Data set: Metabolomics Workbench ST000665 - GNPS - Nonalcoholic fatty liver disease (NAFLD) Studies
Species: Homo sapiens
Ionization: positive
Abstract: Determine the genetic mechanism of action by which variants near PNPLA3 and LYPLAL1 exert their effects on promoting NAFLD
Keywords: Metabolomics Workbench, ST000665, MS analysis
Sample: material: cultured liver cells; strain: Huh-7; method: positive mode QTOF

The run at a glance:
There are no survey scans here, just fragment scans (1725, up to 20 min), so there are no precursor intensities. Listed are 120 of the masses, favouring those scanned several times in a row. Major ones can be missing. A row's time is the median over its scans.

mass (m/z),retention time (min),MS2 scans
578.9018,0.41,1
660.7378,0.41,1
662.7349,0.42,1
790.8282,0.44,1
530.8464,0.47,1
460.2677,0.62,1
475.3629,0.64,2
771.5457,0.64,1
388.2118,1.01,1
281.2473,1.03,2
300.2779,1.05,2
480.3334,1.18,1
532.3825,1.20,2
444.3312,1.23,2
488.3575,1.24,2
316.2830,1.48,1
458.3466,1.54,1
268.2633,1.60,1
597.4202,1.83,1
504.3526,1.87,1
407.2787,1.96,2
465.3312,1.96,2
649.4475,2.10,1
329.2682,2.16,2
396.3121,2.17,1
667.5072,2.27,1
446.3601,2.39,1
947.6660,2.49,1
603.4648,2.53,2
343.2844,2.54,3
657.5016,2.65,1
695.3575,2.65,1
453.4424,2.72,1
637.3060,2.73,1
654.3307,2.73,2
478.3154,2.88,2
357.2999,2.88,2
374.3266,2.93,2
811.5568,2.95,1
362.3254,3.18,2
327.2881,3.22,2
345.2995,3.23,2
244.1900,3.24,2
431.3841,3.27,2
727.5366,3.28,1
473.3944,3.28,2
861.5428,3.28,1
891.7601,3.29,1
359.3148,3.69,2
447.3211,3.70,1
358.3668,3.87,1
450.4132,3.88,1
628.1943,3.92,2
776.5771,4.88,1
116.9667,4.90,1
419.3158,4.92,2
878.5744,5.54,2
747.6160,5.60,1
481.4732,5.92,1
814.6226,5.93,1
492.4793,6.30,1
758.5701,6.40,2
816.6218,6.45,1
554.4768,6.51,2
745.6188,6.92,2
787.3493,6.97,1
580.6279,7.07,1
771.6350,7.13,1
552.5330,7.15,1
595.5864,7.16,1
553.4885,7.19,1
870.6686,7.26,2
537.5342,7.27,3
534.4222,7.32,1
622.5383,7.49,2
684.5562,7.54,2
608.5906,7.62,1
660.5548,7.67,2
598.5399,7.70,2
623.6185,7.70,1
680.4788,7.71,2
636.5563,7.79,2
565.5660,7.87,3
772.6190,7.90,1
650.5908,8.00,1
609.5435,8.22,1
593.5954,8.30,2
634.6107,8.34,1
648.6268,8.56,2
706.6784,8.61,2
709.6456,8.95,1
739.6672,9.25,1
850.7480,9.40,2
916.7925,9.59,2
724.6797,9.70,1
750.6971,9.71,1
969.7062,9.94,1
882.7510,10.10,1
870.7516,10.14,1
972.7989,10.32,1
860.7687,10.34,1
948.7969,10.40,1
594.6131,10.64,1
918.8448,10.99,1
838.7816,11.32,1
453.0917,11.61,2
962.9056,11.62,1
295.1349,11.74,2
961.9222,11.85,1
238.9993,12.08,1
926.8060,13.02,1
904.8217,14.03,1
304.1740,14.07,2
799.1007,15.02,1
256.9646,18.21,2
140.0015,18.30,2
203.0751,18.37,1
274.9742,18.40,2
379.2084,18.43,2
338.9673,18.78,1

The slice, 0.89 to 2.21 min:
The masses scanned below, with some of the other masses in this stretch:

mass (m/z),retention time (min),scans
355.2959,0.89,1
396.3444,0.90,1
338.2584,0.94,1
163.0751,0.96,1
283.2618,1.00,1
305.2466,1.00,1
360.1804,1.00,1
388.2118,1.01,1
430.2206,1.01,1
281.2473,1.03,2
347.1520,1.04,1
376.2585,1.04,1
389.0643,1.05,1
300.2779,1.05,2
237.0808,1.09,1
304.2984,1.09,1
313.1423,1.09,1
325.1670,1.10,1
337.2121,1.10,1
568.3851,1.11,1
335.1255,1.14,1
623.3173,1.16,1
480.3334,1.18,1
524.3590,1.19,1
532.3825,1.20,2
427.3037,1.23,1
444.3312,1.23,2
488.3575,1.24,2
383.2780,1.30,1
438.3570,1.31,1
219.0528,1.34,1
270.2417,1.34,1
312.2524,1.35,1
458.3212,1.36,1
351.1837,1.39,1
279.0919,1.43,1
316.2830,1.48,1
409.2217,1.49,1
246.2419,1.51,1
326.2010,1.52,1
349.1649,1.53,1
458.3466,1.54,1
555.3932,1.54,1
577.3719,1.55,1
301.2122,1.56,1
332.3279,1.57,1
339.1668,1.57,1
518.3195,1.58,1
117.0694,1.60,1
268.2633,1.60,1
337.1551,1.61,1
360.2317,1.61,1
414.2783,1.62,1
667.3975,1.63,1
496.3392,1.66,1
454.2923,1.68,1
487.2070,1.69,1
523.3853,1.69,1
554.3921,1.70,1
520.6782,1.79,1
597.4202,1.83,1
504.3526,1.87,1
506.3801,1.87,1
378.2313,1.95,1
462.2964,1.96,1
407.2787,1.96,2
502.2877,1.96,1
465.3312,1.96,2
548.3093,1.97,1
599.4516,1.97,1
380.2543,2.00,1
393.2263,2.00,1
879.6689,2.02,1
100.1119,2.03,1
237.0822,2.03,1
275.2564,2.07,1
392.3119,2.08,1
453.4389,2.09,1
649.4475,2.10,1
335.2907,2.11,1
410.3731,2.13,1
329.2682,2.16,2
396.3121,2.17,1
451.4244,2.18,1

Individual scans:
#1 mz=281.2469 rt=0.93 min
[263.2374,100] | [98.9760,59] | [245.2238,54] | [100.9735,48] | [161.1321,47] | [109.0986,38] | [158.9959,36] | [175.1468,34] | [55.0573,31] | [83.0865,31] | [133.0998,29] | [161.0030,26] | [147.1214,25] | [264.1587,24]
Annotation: Mass differences fit H2O to 263.2374. Fragments with one fitting formula: 83.0865 C6H11+. Formula: undetermined. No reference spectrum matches.

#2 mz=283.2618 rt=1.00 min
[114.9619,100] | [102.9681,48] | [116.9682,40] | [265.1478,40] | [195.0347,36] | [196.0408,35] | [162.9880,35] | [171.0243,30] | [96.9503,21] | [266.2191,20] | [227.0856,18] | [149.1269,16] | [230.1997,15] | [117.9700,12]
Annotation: Ion formula probably C18H35O2+. Much of the strong signal is not assigned to this ion.

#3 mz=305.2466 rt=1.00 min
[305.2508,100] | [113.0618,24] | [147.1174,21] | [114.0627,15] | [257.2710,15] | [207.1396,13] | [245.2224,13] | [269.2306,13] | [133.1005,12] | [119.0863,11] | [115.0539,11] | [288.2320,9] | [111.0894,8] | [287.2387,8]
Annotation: Composition C20H33O2+; not identified further.

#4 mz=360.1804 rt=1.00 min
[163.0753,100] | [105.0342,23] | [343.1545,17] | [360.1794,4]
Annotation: Tentatively Di(propylene glycol) dibenzoate, CC(COCC(C)OC(=O)c1ccccc1)OC(=O)c1ccccc1 or a related isomer (C20H22O5, [M+NH4]+). Confidence 0.58.
Peak formulas, by exact mass:
  105.0342 C7H5O+
  163.0753 C10H11O2+
  343.1545 C20H23O5+
  360.1794 C20H26NO5+ (precursor)
Chance of each structure for C20H22O5 [M+NH4]+:
  Di(propylene glycol) dibenzoate, CC(COCC(C)OC(=O)c1ccccc1)OC(=O)c1ccccc1 40%
  3-(3-benzoyloxypropoxy)propyl benzoate, O=C(OCCCOCCCOC(=O)c1ccccc1)c1ccccc1 8%
  2-(2-benzoyloxypropoxy)propyl benzoate, CC(COC(=O)c1ccccc1)OCC(C)OC(=O)c1ccccc1 4%
  2-(1-benzoyloxypropan-2-yloxy)propyl benzoate, CC(COC(=O)c1ccccc1)OC(C)COC(=O)c1ccccc1 3%
  other 45%

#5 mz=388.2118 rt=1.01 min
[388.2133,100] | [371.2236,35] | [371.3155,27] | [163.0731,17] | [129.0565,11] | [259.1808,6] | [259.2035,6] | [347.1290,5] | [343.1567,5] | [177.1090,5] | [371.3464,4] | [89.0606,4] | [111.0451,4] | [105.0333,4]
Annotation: Mass differences fit C2H7N to 343.1567. Fragments with one fitting formula: 111.0451 C6H7O2+, 89.0606 C4H9O2+. Formula: undetermined. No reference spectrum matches.

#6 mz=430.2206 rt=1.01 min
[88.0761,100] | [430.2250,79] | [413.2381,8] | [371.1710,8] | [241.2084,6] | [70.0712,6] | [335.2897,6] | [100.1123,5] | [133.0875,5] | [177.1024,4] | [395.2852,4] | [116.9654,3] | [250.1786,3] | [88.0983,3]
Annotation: Fragments with one fitting formula: 100.1123 C6H14N+, 88.0761 C4H10NO+. Formula: undetermined. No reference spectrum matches.

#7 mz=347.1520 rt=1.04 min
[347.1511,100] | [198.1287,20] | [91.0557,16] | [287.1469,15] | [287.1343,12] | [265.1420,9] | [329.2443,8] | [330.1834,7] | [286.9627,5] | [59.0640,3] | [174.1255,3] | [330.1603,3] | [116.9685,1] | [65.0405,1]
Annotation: Mass differences fit C2H4O2 to 287.1343. Fragments with one fitting formula: 91.0557 C7H7+. Formula: undetermined. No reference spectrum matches.

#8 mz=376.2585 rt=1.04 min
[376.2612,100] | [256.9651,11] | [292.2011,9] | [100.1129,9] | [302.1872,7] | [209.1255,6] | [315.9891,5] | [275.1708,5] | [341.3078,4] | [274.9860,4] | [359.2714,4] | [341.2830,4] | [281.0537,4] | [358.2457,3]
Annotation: Ion formula probably C21H34N3O3+.

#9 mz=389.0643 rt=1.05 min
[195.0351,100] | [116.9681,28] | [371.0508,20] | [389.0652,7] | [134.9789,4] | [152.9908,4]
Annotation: The ion at 195.0351 would be the monomer if this is a proton-bound dimer. Formula: undetermined. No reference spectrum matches.

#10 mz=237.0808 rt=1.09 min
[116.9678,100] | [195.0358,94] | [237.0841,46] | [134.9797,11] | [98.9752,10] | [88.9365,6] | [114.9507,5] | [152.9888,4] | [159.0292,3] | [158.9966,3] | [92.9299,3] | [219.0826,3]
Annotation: Reads as inorganic or metal-containing ion. Confidence 0.93.

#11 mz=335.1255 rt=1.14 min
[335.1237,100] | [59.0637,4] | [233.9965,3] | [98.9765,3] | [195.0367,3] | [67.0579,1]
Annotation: Composition C19H20NaO4+; not identified further. This ion alone may not settle the call.

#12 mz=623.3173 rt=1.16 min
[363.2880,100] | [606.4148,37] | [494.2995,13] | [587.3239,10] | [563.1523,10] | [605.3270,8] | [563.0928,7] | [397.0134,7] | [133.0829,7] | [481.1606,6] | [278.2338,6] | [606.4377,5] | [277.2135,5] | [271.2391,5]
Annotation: A weak lead: LPI 20:3, C29H51O12P, [M+H]+. Confidence 0.61.
Peak formulas, by exact mass:
  363.2880 C23H39O3+

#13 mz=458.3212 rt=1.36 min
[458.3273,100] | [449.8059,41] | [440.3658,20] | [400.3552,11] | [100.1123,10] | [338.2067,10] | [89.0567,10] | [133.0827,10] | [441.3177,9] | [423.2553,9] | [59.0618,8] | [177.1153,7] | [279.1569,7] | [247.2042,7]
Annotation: Fragments with one fitting formula: 100.1123 C6H14N+, 59.0618 C2H7N2+. Formula: undetermined. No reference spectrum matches.

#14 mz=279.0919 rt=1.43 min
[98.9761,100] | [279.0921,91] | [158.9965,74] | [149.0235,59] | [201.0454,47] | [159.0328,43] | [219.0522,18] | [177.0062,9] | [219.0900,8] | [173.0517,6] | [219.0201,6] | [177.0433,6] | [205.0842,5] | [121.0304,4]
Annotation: Composition C18H16OP+; not identified further. Much of the strong signal is not assigned to this ion.

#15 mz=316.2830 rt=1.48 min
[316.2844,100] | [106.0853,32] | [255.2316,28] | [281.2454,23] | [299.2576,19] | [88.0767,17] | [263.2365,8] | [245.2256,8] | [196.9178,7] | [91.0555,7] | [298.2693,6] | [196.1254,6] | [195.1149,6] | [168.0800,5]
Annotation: Composition C18H38NO3+; not identified further. This scan alone may not settle the call.

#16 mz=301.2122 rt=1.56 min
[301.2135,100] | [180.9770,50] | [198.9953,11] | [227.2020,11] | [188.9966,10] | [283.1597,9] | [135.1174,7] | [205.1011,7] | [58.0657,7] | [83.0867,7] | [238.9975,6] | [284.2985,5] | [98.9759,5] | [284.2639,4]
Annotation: Ion formula probably C18H30NaO2+. This ion alone may not settle the call.

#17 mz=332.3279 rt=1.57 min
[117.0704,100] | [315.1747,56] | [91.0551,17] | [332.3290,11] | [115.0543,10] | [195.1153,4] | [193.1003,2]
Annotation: [M]+ of C23H42N; probably Benzyl-dimethyl-tetradecylammonium, CCCCCCCCCCCCCC[N+](C)(C)Cc1ccccc1 or a near isomer. Confidence 0.89. Class: Benzene and substituted derivatives.
Peak formulas, by exact mass:
  91.0551 C7H7+
  117.0704 C9H9+
  332.3290 C23H42N+ (precursor)

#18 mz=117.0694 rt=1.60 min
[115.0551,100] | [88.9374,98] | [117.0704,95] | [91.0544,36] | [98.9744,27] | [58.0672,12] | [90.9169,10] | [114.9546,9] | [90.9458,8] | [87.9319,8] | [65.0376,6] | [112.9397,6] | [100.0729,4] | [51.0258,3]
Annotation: Composition C9H9+; not identified further.

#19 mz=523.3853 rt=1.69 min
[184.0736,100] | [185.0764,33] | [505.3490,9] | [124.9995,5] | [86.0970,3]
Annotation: A weak lead: LPC O-18:2, C26H52NO6P, [M+NH4]+. Confidence 0.53.
Peak formulas, by exact mass:
  184.0736 C5H15NO4P+

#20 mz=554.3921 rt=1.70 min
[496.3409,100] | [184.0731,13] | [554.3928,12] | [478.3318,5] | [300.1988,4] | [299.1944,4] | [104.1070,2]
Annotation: Candidate ion formulas, none certain: C33H52N3O4+, score 0.10. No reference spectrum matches.

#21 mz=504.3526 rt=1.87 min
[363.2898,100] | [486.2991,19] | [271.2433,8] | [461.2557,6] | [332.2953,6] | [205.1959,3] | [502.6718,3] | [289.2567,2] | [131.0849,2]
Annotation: Candidate ion formulas, none certain: C26H50NO8+, score 0.32. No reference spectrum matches.

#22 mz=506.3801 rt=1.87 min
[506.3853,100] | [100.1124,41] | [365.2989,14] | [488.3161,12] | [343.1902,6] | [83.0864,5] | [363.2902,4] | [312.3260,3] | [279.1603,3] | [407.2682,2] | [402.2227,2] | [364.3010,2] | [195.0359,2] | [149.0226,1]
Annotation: Ion formula probably C30H52NO5+. Confidence 0.68.
Peak formulas, by exact mass:
  83.0864 C6H11+
  100.1124 C6H14N+
  279.1603 C16H23O4+
  312.3260 C20H42NO+
  363.2902 C23H39O3+
  506.3853 C30H52NO5+ (precursor)
Chance of each structure for C30H51NO5 [M+H]+:
  CC(CCC(=O)OC(C)(C)C(C)(C)N)C1CCC2C3C(O)CC4CC(O)CCC4(C)C3CC(=O)C12C (in silico) 11%
  CC(CCC(=O)OC(C)(C)C(C)(C)N)C1CCC2C3C(=O)C(O)C4CC(O)CCC4(C)C3CCC12C (in silico) 3%
  other 86%

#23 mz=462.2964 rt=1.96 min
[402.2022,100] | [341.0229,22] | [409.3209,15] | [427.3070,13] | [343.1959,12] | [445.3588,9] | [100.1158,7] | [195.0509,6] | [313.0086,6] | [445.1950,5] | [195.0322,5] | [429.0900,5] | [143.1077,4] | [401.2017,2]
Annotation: Composition C23H45NO6P+; not identified further. This ion alone may not settle the call. Much of the strong signal is not assigned to this ion.

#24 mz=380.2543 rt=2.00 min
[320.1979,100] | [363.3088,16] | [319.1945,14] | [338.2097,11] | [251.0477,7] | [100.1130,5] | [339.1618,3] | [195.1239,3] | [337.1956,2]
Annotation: Mass differences fit C3H6 to 338.2097. Fragments with one fitting formula: 100.1130 C6H14N+. Candidate ion formulas, none certain: C18H39NO5P+, score 0.35. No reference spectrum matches.

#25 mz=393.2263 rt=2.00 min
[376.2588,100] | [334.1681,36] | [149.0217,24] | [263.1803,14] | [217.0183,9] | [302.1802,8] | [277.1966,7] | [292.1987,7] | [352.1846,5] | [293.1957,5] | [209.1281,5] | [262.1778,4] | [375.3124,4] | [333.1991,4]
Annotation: Ion formula probably C22H33O6+. This spectrum alone may not be enough to confirm it.

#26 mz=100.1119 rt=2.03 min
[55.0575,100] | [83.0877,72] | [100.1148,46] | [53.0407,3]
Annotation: Ion formula probably C6H14N+. This spectrum alone may not be enough to confirm it.

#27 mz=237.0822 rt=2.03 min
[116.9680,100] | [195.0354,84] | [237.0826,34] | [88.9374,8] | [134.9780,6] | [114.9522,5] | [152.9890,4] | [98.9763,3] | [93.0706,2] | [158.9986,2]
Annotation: Reads as inorganic or metal-containing ion. Confidence 0.93.

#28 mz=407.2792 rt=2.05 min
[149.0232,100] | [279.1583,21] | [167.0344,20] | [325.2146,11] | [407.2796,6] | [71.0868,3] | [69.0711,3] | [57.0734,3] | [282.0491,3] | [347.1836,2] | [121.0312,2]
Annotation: Ion C24H39O5+, likely [M+H]+ of C24H38O5; structure open. Confidence 0.99. Class: Benzene and substituted derivatives.
Peak formulas, by exact mass:
  149.0232 C8H5O3+
  167.0344 C8H7O4+
  279.1583 C16H23O4+
  407.2796 C24H39O5+ (precursor)

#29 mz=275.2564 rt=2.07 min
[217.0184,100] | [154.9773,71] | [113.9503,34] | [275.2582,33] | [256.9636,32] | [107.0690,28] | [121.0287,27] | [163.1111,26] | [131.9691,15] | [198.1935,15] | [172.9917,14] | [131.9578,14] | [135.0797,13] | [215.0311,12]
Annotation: Formula: undetermined. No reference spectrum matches.

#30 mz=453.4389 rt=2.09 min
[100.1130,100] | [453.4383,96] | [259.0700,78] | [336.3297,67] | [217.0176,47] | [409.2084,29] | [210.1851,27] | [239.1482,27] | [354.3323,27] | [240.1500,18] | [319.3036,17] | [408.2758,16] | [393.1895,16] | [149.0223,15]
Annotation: Fragments with one fitting formula: 100.1130 C6H14N+. Formula: undetermined. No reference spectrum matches.

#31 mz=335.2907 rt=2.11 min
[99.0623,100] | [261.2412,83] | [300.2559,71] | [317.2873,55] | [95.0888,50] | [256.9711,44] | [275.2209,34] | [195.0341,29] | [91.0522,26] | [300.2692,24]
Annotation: Ion formula probably C22H39O2+. This ion alone may not settle the call.

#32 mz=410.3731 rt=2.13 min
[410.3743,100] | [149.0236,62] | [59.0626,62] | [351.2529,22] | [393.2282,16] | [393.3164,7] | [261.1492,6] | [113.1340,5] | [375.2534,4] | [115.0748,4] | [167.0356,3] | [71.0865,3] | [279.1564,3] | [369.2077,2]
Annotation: Fragments with one fitting formula: 113.1340 C8H17+, 71.0865 C5H11+. Formula: undetermined. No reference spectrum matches.

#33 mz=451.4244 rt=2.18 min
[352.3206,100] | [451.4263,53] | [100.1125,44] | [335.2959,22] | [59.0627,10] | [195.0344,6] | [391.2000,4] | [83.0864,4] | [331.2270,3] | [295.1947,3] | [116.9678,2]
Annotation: Candidate ion formulas, none certain: C28H55N2O2+, score 0.54. The first would be C28H54N2O2 as [M+H]+. Assuming C28H55N2O2+: fragments: 352.3206 C22H42NO2+, 335.2959 C22H39O2+, 100.1125 C6H14N+. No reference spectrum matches.

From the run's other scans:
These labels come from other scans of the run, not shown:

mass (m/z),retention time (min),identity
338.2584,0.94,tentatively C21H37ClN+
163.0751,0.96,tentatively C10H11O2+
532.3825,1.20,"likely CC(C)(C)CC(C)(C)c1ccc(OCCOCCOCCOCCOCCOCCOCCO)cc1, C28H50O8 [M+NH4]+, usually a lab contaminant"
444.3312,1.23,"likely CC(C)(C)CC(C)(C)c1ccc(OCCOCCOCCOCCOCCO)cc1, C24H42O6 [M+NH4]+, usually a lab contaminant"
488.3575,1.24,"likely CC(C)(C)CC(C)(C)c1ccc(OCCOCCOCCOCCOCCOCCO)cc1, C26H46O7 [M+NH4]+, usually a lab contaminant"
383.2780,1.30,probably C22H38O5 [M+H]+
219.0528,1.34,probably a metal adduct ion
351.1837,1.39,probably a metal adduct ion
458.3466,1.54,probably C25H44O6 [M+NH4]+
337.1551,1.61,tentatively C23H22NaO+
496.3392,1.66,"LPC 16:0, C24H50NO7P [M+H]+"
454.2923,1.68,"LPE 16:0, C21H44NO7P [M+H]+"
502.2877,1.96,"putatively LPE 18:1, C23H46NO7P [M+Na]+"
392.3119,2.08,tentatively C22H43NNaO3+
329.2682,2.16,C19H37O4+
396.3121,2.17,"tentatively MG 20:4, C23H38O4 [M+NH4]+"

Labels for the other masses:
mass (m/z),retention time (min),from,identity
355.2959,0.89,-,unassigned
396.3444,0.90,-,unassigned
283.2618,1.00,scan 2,tentatively C18H35O2+ (the spectrum may be mixed)
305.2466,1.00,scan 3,probably C20H33O2+
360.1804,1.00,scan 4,"tentatively Di(propylene glycol) dibenzoate or an isomer, C20H22O5 [M+NH4]+, usually a lab contaminant"
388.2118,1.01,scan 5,unassigned
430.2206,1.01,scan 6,unassigned
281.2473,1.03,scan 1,unassigned
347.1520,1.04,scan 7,unassigned
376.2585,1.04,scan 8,tentatively C21H34N3O3+
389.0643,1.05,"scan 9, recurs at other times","unassigned (perhaps background, or a peak's tail)"
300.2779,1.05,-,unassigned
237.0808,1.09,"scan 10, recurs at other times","probably an inorganic or metal-containing ion (perhaps background, or a peak's tail)"
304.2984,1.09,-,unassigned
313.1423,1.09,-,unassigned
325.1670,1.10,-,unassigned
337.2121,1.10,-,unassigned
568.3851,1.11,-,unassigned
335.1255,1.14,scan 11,probably C19H20NaO4+
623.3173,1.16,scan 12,"tentatively LPI 20:3, C29H51O12P [M+H]+"
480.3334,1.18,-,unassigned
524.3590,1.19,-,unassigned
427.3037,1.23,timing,"probably [M+H]+ of the molecule that gives 444.3312 (likely CC(C)(C)CC(C)(C)c1ccc(OCCOCCOCCOCCOCCO)cc1), usually a lab contaminant"
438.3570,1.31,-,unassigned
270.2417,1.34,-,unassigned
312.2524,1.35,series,"probably a PEG-type polymer or detergent, in a series with steps of C2H4O"
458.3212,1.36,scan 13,unassigned
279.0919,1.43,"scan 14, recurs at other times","probably C18H16OP+ (the spectrum may be mixed) (perhaps background, or a peak's tail)"
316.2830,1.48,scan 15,probably C18H38NO3+
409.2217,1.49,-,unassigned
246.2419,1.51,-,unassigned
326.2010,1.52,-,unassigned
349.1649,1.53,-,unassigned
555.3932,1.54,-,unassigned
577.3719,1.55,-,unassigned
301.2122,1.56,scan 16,tentatively C18H30NaO2+
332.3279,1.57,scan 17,"likely Benzyl-dimethyl-tetradecylammonium or an isomer, C23H42N [M]+, usually a lab contaminant"
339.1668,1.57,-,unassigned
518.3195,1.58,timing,probably [M+Na]+ of the molecule that gives 496.3392 (LPC 16:0)
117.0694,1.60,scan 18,probably C9H9+
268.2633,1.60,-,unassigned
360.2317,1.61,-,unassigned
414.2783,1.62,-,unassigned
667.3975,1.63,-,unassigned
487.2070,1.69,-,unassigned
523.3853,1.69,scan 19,"tentatively LPC O-18:2, C26H52NO6P [M+NH4]+"
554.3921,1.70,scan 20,unassigned
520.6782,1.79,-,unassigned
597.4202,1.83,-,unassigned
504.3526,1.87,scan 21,unassigned
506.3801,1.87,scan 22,tentatively C30H52NO5+
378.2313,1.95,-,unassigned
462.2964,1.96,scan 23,probably C23H45NO6P+ (the spectrum may be mixed)
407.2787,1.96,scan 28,probably C24H38O5 [M+H]+
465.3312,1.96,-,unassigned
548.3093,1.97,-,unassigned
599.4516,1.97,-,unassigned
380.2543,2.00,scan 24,unassigned
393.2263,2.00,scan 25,tentatively C22H33O6+
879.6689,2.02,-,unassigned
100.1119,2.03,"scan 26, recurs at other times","tentatively C6H14N+ (perhaps background, or a peak's tail)"
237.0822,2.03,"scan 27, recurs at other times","probably an inorganic or metal-containing ion (perhaps background, or a peak's tail)"
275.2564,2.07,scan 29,unassigned
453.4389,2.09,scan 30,unassigned
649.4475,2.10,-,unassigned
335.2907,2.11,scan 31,tentatively C22H39O2+
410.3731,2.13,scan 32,unassigned
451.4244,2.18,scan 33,unassigned

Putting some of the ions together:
- At 1.23 min, 2 masses probably come from one molecule, likely CC(C)(C)CC(C)(C)c1ccc(OCCOCCOCCOCCOCCO)cc1 (C24H42O6), usually a lab contaminant: 444.3312 [M+NH4]+ and 427.3037 [M+H]+.
- At 1.66 min, 2 masses probably come from one molecule, LPC 16:0 (C24H50NO7P): 496.3392 [M+H]+ and 518.3195 [M+Na]+.